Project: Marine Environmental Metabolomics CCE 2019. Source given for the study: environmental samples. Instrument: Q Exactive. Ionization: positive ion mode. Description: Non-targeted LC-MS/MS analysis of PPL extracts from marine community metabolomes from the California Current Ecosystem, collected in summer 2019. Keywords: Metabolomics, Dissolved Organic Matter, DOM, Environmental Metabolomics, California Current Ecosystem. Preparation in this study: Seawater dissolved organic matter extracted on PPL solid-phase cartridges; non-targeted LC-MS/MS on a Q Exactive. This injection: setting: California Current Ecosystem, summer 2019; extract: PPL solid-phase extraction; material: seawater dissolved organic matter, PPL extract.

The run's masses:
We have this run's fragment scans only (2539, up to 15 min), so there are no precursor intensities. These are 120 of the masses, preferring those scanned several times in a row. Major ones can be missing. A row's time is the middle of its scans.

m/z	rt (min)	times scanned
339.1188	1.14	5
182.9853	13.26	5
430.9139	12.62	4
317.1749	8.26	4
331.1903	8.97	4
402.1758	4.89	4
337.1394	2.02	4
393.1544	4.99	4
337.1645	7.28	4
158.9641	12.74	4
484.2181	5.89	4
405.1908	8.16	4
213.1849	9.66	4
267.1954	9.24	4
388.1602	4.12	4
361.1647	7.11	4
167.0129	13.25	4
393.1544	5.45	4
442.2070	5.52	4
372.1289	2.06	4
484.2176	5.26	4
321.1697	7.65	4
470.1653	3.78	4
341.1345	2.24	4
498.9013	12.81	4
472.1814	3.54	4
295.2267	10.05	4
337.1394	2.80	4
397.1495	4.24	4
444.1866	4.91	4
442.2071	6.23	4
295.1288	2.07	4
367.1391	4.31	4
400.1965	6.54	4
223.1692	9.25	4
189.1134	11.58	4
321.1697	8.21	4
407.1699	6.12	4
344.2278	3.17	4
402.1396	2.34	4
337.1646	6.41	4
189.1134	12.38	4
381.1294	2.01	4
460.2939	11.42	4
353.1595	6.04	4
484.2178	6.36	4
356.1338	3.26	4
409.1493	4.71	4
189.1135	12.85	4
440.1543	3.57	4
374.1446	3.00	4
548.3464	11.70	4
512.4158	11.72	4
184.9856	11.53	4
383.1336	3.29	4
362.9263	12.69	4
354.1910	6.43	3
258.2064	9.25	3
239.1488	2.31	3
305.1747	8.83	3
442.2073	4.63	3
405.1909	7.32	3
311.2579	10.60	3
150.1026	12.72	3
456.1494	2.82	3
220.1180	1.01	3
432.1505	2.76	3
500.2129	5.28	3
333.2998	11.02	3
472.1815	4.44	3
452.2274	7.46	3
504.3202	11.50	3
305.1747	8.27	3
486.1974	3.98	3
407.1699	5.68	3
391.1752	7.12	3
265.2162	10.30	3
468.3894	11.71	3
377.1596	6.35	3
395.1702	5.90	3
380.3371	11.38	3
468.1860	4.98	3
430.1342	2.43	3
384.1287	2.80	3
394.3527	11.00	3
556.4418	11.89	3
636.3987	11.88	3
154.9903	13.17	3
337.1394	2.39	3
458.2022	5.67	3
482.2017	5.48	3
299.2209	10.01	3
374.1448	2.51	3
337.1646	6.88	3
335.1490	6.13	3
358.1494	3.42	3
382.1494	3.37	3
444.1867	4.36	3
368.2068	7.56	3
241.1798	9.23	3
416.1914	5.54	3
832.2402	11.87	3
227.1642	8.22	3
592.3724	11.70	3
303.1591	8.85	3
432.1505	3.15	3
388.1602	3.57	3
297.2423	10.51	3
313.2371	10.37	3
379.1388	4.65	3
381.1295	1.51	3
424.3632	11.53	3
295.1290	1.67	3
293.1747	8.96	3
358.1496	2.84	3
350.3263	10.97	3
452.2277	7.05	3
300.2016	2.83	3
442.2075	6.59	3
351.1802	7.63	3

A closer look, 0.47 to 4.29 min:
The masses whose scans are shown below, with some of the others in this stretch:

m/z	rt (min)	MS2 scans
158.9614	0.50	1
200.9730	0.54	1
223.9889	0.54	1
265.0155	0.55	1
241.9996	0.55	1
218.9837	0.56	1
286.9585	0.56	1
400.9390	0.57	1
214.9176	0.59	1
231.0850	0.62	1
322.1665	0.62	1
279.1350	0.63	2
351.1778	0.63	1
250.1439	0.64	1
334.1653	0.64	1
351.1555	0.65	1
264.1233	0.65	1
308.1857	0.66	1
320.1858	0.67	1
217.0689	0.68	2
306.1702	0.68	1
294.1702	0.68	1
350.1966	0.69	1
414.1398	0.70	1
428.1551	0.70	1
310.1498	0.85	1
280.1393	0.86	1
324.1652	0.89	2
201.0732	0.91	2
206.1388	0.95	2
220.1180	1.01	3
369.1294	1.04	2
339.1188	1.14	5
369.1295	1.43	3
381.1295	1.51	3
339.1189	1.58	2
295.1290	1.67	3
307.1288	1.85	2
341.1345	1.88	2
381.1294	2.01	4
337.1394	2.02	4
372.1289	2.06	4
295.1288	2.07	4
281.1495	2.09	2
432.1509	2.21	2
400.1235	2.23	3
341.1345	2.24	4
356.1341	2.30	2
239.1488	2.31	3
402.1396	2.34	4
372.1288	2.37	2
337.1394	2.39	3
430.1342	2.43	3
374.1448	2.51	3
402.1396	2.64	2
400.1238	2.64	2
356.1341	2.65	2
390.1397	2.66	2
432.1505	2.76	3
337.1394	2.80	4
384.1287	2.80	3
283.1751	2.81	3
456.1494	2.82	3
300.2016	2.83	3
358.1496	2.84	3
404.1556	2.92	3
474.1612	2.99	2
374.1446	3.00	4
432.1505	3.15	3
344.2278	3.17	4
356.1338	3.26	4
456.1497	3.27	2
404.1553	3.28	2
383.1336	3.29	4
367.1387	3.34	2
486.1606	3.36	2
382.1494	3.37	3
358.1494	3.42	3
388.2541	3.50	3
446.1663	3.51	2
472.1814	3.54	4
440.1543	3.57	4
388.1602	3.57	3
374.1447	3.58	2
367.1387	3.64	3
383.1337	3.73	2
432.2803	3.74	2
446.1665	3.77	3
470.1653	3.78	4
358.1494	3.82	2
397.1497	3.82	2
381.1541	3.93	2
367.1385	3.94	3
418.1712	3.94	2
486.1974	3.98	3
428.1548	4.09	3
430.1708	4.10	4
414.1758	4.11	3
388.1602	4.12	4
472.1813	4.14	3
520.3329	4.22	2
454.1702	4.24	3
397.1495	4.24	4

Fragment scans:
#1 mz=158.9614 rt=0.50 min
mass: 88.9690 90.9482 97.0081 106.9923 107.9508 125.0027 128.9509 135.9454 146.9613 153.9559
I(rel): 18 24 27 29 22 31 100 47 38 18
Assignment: Reads as salt cluster ion.

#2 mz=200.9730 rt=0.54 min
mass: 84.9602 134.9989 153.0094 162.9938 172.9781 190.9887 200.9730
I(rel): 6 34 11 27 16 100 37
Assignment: Probably not a sample metabolite as such: calcium adduct ion, CaC8H3NO3+.

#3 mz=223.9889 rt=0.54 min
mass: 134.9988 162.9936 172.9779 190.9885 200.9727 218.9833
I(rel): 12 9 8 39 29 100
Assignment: Reads as metal adduct ion.

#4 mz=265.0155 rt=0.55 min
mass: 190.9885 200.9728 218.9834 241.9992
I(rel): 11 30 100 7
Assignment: Reads as metal adduct ion.

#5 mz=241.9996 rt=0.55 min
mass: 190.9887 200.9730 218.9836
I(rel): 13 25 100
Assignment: Reads as inorganic or metal-containing ion.

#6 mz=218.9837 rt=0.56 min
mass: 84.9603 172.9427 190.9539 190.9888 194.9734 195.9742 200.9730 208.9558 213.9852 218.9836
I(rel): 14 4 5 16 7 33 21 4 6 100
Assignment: Reads as inorganic or metal-containing ion.

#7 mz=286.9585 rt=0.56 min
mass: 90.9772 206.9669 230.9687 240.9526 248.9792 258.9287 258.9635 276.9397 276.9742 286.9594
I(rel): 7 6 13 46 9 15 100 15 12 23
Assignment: Reads as inorganic or metal-containing ion.

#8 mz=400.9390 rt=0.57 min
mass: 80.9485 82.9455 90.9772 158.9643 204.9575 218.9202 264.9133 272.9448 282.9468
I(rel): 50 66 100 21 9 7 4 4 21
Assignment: Reads as inorganic or metal-containing ion.

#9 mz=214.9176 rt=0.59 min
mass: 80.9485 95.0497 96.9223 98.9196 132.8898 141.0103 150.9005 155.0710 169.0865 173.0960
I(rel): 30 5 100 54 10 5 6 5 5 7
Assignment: Reads as inorganic or metal-containing ion.

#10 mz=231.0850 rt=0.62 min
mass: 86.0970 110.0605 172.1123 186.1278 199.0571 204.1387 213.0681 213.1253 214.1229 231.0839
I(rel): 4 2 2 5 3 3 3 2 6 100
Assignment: Fragments with one fitting formula: 110.0605 C6H8NO+.

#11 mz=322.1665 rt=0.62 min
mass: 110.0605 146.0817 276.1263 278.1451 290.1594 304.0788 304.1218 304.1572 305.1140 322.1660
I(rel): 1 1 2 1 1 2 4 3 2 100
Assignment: Precursor loses H2O to 304.1572, C2H6O to 276.1263. Fragments with one fitting formula: 146.0817 C6H12NO3+, 110.0605 C6H8NO+.

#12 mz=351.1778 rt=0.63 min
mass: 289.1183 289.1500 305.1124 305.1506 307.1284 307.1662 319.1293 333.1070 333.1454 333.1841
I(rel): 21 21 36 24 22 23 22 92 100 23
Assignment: Not annotated.

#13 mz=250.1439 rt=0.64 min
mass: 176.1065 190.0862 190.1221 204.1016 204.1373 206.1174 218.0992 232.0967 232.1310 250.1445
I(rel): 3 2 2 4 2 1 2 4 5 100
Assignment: Ion formula C14H20NO3+; adduct and structure open. This scan alone may not settle the call.

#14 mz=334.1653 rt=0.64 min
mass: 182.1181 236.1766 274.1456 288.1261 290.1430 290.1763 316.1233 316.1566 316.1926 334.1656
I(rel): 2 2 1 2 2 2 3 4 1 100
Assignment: Tentative composition C18H24NO5+.

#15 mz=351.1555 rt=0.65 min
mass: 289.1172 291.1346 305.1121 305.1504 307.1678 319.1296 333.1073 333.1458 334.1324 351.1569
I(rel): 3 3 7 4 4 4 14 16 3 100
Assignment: Tentative composition C17H23N2O6+. This scan alone may not settle the call.

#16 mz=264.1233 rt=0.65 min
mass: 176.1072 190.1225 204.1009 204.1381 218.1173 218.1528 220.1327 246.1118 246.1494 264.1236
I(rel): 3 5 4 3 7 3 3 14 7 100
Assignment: Ion formula C14H18NO4+; adduct and structure open.

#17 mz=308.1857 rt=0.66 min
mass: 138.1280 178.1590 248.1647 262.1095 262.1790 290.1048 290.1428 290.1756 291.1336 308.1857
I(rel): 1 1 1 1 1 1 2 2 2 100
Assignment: Tentative composition C17H26NO4+.

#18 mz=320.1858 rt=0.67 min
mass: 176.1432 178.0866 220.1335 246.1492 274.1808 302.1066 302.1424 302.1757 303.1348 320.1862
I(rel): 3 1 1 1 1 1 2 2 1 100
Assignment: C18H26NO4+; most likely C18H25NO4 as [M+H]+. No structure assigned.
Ranked candidates for C18H25NO4 [M+H]+:
CC1=CC2(CCCCN3C(C4CC(C)C(=O)O4)CCC32)OC1=O, p=0.21
something else, p=0.79
Peak assignments:
320.1862 C18H26NO4+ precursor
302.1757 C18H24NO3+ loss of H2O
274.1808 C17H24NO2+ loss of CH2O2
246.1492 C15H20NO2+ loss of C3H6O2
220.1335 C13H18NO2+ loss of C5H8O2
178.0866 C10H12NO2+ loss of C8H14O2
176.1432 C12H18N+ loss of C6H8O4

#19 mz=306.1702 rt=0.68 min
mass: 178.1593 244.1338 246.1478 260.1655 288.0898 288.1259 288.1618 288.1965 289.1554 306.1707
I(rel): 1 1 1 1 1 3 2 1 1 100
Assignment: Ion formula C17H24NO4+; adduct and structure open.
Peak assignments:
306.1707 C17H24NO4+ precursor
260.1655 C16H22NO2+ loss of CH2O2
244.1338 C15H18NO2+ loss of C2H6O2
178.1593 C12H20N+ loss of C5H4O4

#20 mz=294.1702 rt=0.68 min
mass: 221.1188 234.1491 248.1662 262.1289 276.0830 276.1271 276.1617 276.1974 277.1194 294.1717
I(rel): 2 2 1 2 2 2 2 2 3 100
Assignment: Tentative composition C16H24NO4+.
Peak assignments:
294.1717 C16H24NO4+ precursor
248.1662 C15H22NO2+ loss of CH2O2
234.1491 C14H20NO2+ loss of C2H4O2
221.1188 C13H17O3+ loss of C3H7NO

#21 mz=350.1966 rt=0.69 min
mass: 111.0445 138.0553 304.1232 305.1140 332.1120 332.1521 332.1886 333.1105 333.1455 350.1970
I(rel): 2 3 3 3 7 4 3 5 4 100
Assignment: Tentative composition C19H28NO5+. This scan alone may not settle the call.

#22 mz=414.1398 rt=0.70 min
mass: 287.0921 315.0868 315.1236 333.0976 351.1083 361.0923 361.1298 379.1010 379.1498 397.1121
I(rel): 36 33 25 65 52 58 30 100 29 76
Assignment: C18H24NO10+; most likely C18H20O10 as [M+NH4]+. No structure assigned.
Peak assignments:
361.0923 C18H17O8+ loss of 2 H2O + NH3
351.1083 C17H19O8+ loss of CH5NO2
333.0976 C17H17O7+
315.0868 C17H15O6+
287.0921 C16H15O5+

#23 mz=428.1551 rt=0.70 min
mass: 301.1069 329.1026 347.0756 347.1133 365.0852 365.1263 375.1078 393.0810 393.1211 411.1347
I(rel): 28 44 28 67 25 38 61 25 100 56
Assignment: C19H26NO10+; most likely C19H22O10 as [M+NH4]+. No structure assigned.

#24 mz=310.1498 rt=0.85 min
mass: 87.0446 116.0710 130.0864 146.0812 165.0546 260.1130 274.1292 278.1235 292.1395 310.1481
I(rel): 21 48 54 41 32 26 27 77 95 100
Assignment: Precursor loses H2O to 292.1395, CH4O to 278.1235, 2 H2O to 274.1292, C6H12O6 to 130.0864. Fragments with one fitting formula: 146.0812 C6H12NO3+, 130.0864 C6H12NO2+, 116.0710 C5H10NO2+, 87.0446 C4H7O2+.

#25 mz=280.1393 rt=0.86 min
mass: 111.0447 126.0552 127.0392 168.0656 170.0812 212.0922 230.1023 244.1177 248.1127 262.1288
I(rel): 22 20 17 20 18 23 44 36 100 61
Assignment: C11H22NO7+; most likely C11H21NO7 as [M+H]+. No structure assigned.
Peak assignments:
262.1288 C11H20NO6+ loss of H2O
248.1127 C10H18NO6+ loss of CH4O
230.1023 C10H16NO5+
212.0922 C10H14NO4+
170.0812 C8H12NO3+
168.0656 C8H10NO3+
127.0392 C6H7O3+
126.0552 C6H8NO2+
111.0447 C6H7O2+

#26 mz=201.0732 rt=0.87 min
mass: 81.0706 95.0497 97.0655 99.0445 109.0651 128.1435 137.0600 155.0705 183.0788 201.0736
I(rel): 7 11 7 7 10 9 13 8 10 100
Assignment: C7H14NaO5+; most likely C7H14O5 as [M+Na]+. No structure assigned.

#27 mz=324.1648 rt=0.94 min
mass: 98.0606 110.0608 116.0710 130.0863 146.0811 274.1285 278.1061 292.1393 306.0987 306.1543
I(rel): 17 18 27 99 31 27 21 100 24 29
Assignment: Tentative composition C13H26NO8+.
Peak assignments:
292.1393 C12H22NO7+ loss of CH4O
274.1285 C12H20NO6+
146.0811 C6H12NO3+ loss of C7H14O5
130.0863 C6H12NO2+ loss of C7H14O6
116.0710 C5H10NO2+
110.0608 C6H8NO+
98.0606 C5H8NO+

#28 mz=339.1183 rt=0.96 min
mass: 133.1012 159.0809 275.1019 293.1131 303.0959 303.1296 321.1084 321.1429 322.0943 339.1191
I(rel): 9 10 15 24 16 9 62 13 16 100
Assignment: C15H19N2O7+; most likely C15H18N2O7 as [M+H]+. No structure assigned.
Peak assignments:
339.1191 C15H19N2O7+ precursor
321.1084 C15H17N2O6+ loss of H2O
159.0809 C11H11O+ loss of C4H8N2O6
133.1012 C10H13+

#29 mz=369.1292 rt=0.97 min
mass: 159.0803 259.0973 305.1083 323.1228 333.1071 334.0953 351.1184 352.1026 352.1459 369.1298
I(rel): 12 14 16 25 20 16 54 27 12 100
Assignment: Tentative composition C17H25N2O3S2+. This scan alone may not settle the call.

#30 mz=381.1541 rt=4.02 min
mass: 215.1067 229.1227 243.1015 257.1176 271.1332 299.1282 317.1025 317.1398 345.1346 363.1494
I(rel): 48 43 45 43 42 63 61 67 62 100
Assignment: Precursor loses 2 H2O to 345.1346, CH2O2 + H2O to 317.1398.

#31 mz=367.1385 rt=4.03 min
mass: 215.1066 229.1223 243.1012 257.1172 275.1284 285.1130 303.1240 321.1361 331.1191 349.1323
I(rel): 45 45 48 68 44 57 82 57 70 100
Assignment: Precursor loses 2 H2O to 331.1191, CH2O2 + H2O to 303.1240.

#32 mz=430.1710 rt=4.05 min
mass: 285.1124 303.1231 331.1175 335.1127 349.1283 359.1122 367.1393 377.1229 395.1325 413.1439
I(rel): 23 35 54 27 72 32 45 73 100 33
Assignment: C19H28NO10+; most likely C19H24O10 as [M+NH4]+. No structure assigned.
Peak assignments:
367.1393 C18H23O8+ loss of CH5NO2
349.1283 C18H21O7+
335.1127 C17H19O7+
303.1231 C17H19O5+
285.1124 C17H17O4+

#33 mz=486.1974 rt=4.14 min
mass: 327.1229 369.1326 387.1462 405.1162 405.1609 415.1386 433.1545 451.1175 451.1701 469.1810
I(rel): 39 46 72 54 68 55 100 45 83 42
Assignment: C22H32NO11+; most likely C22H28O11 as [M+NH4]+. No structure assigned.

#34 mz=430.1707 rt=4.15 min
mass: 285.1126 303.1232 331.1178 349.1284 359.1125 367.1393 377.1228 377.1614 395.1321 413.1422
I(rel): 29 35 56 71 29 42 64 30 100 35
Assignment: C19H28NO10+; most likely C19H24O10 as [M+NH4]+. No structure assigned.
Peak assignments:
367.1393 C18H23O8+ loss of CH5NO2
349.1284 C18H21O7+
331.1178 C18H19O6+
303.1232 C17H19O5+
285.1126 C17H17O4+

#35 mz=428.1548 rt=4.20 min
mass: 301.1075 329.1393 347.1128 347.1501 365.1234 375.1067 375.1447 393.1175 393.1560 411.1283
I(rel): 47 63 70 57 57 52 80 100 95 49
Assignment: C19H26NO10+; most likely C19H22O10 as [M+NH4]+. No structure assigned.
Peak assignments:
365.1234 C18H21O8+ loss of CH5NO2
347.1128 C18H19O7+
301.1075 C17H17O5+

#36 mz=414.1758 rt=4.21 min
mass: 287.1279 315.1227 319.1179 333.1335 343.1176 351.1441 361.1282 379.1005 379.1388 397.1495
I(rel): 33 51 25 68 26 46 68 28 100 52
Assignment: C19H28NO9+; most likely C19H24O9 as [M+NH4]+. No structure assigned.
Peak assignments:
397.1495 C19H25O9+ loss of NH3
351.1441 C18H23O7+ loss of CH5NO2
333.1335 C18H21O6+
319.1179 C17H19O6+
287.1279 C17H19O4+

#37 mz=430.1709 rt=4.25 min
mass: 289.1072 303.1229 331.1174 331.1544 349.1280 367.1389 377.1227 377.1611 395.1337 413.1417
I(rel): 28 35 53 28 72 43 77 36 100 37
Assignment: C19H28NO10+; most likely C19H24O10 as [M+NH4]+. No structure assigned.

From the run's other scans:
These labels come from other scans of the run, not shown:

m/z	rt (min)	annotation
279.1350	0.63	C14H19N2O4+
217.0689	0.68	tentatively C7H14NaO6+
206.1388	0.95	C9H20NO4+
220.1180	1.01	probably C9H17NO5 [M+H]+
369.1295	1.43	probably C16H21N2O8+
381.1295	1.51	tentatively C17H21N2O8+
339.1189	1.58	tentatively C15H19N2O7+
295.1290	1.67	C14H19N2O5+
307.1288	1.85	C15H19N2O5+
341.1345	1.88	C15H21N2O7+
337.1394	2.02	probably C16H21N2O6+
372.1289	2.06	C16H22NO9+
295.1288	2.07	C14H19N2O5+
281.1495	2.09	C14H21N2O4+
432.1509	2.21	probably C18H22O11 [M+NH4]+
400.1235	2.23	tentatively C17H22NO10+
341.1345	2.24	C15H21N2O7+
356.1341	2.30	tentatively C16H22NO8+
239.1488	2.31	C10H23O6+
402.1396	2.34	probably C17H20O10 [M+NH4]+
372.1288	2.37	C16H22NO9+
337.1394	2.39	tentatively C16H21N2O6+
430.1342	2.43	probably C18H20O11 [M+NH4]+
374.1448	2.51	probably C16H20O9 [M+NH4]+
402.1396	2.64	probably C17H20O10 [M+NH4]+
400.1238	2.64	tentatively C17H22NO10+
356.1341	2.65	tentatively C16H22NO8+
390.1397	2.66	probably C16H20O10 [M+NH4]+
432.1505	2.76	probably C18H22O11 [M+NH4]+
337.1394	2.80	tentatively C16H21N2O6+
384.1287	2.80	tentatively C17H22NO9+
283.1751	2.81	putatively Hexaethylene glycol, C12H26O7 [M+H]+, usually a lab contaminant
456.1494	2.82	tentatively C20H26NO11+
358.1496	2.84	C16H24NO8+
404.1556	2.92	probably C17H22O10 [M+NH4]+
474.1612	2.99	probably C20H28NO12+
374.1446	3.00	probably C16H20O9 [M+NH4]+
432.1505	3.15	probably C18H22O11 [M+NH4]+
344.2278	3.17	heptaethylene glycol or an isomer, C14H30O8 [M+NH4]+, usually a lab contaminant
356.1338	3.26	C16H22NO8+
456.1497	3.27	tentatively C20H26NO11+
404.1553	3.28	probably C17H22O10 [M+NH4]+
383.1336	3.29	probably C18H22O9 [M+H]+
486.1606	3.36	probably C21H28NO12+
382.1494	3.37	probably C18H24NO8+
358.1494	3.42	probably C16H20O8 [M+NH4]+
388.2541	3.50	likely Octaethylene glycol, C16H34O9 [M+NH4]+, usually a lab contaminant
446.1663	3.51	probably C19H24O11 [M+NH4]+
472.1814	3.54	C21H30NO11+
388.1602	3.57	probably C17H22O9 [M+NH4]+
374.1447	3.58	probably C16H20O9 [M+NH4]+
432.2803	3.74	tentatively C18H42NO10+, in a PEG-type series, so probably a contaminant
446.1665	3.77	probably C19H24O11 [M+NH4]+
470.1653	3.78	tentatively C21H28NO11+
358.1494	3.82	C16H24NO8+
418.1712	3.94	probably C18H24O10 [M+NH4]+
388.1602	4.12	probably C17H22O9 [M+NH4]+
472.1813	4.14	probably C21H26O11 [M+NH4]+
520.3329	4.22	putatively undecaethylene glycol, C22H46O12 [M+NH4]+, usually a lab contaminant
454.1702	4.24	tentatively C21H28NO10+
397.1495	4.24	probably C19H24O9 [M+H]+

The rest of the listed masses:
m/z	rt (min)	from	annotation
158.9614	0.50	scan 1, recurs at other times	probably a salt cluster ion (perhaps background, or a peak's tail)
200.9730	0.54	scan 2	probably a calcium adduct ion
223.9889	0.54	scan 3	probably a metal adduct ion
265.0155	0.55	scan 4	probably a metal adduct ion
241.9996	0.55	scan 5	probably an inorganic or metal-containing ion
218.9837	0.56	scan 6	probably an inorganic or metal-containing ion
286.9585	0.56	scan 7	probably an inorganic or metal-containing ion
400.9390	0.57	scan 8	probably an inorganic or metal-containing ion
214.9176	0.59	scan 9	probably an inorganic or metal-containing ion
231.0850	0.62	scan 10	no label
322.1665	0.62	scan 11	no label
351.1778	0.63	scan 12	no label
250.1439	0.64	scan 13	probably C14H20NO3+
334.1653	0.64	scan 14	tentatively C18H24NO5+
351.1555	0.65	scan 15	tentatively C17H23N2O6+
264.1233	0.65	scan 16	probably C14H18NO4+
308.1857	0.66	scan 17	tentatively C17H26NO4+
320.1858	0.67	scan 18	probably C18H25NO4 [M+H]+
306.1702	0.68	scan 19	C17H24NO4+
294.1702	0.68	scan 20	tentatively C16H24NO4+
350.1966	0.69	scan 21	tentatively C19H28NO5+
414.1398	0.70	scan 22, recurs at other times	probably C18H20O10 [M+NH4]+ (perhaps background, or a peak's tail)
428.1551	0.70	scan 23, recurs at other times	probably C19H22O10 [M+NH4]+ (perhaps background, or a peak's tail)
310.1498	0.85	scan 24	no label
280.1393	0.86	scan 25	probably C11H21NO7 [M+H]+
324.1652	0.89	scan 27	tentatively C13H26NO8+
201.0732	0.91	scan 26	probably C7H14O5 [M+Na]+
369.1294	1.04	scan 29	tentatively C17H25N2O3S2+
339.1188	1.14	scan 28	probably C15H18N2O7 [M+H]+
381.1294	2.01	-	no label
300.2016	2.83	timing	probably [M+NH4]+ of the molecule that gives 283.1751 (putatively Hexaethylene glycol), usually a lab contaminant
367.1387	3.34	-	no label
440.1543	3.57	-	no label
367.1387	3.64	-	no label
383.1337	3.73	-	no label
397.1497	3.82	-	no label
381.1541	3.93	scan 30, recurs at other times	no label (perhaps background, or a peak's tail)
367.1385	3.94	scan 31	no label
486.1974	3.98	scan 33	probably C22H28O11 [M+NH4]+
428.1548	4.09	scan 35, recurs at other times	probably C19H22O10 [M+NH4]+ (perhaps background, or a peak's tail)
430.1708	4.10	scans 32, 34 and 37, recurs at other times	probably C19H24O10 [M+NH4]+ (perhaps background, or a peak's tail)
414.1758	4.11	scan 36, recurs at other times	probably C19H24O9 [M+NH4]+ (perhaps background, or a peak's tail)

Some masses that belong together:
- At 2.81 min, 2 masses probably come from one molecule, putatively Hexaethylene glycol (C12H26O7), usually a lab contaminant: 283.1751 [M+H]+ and 300.2016 [M+NH4]+.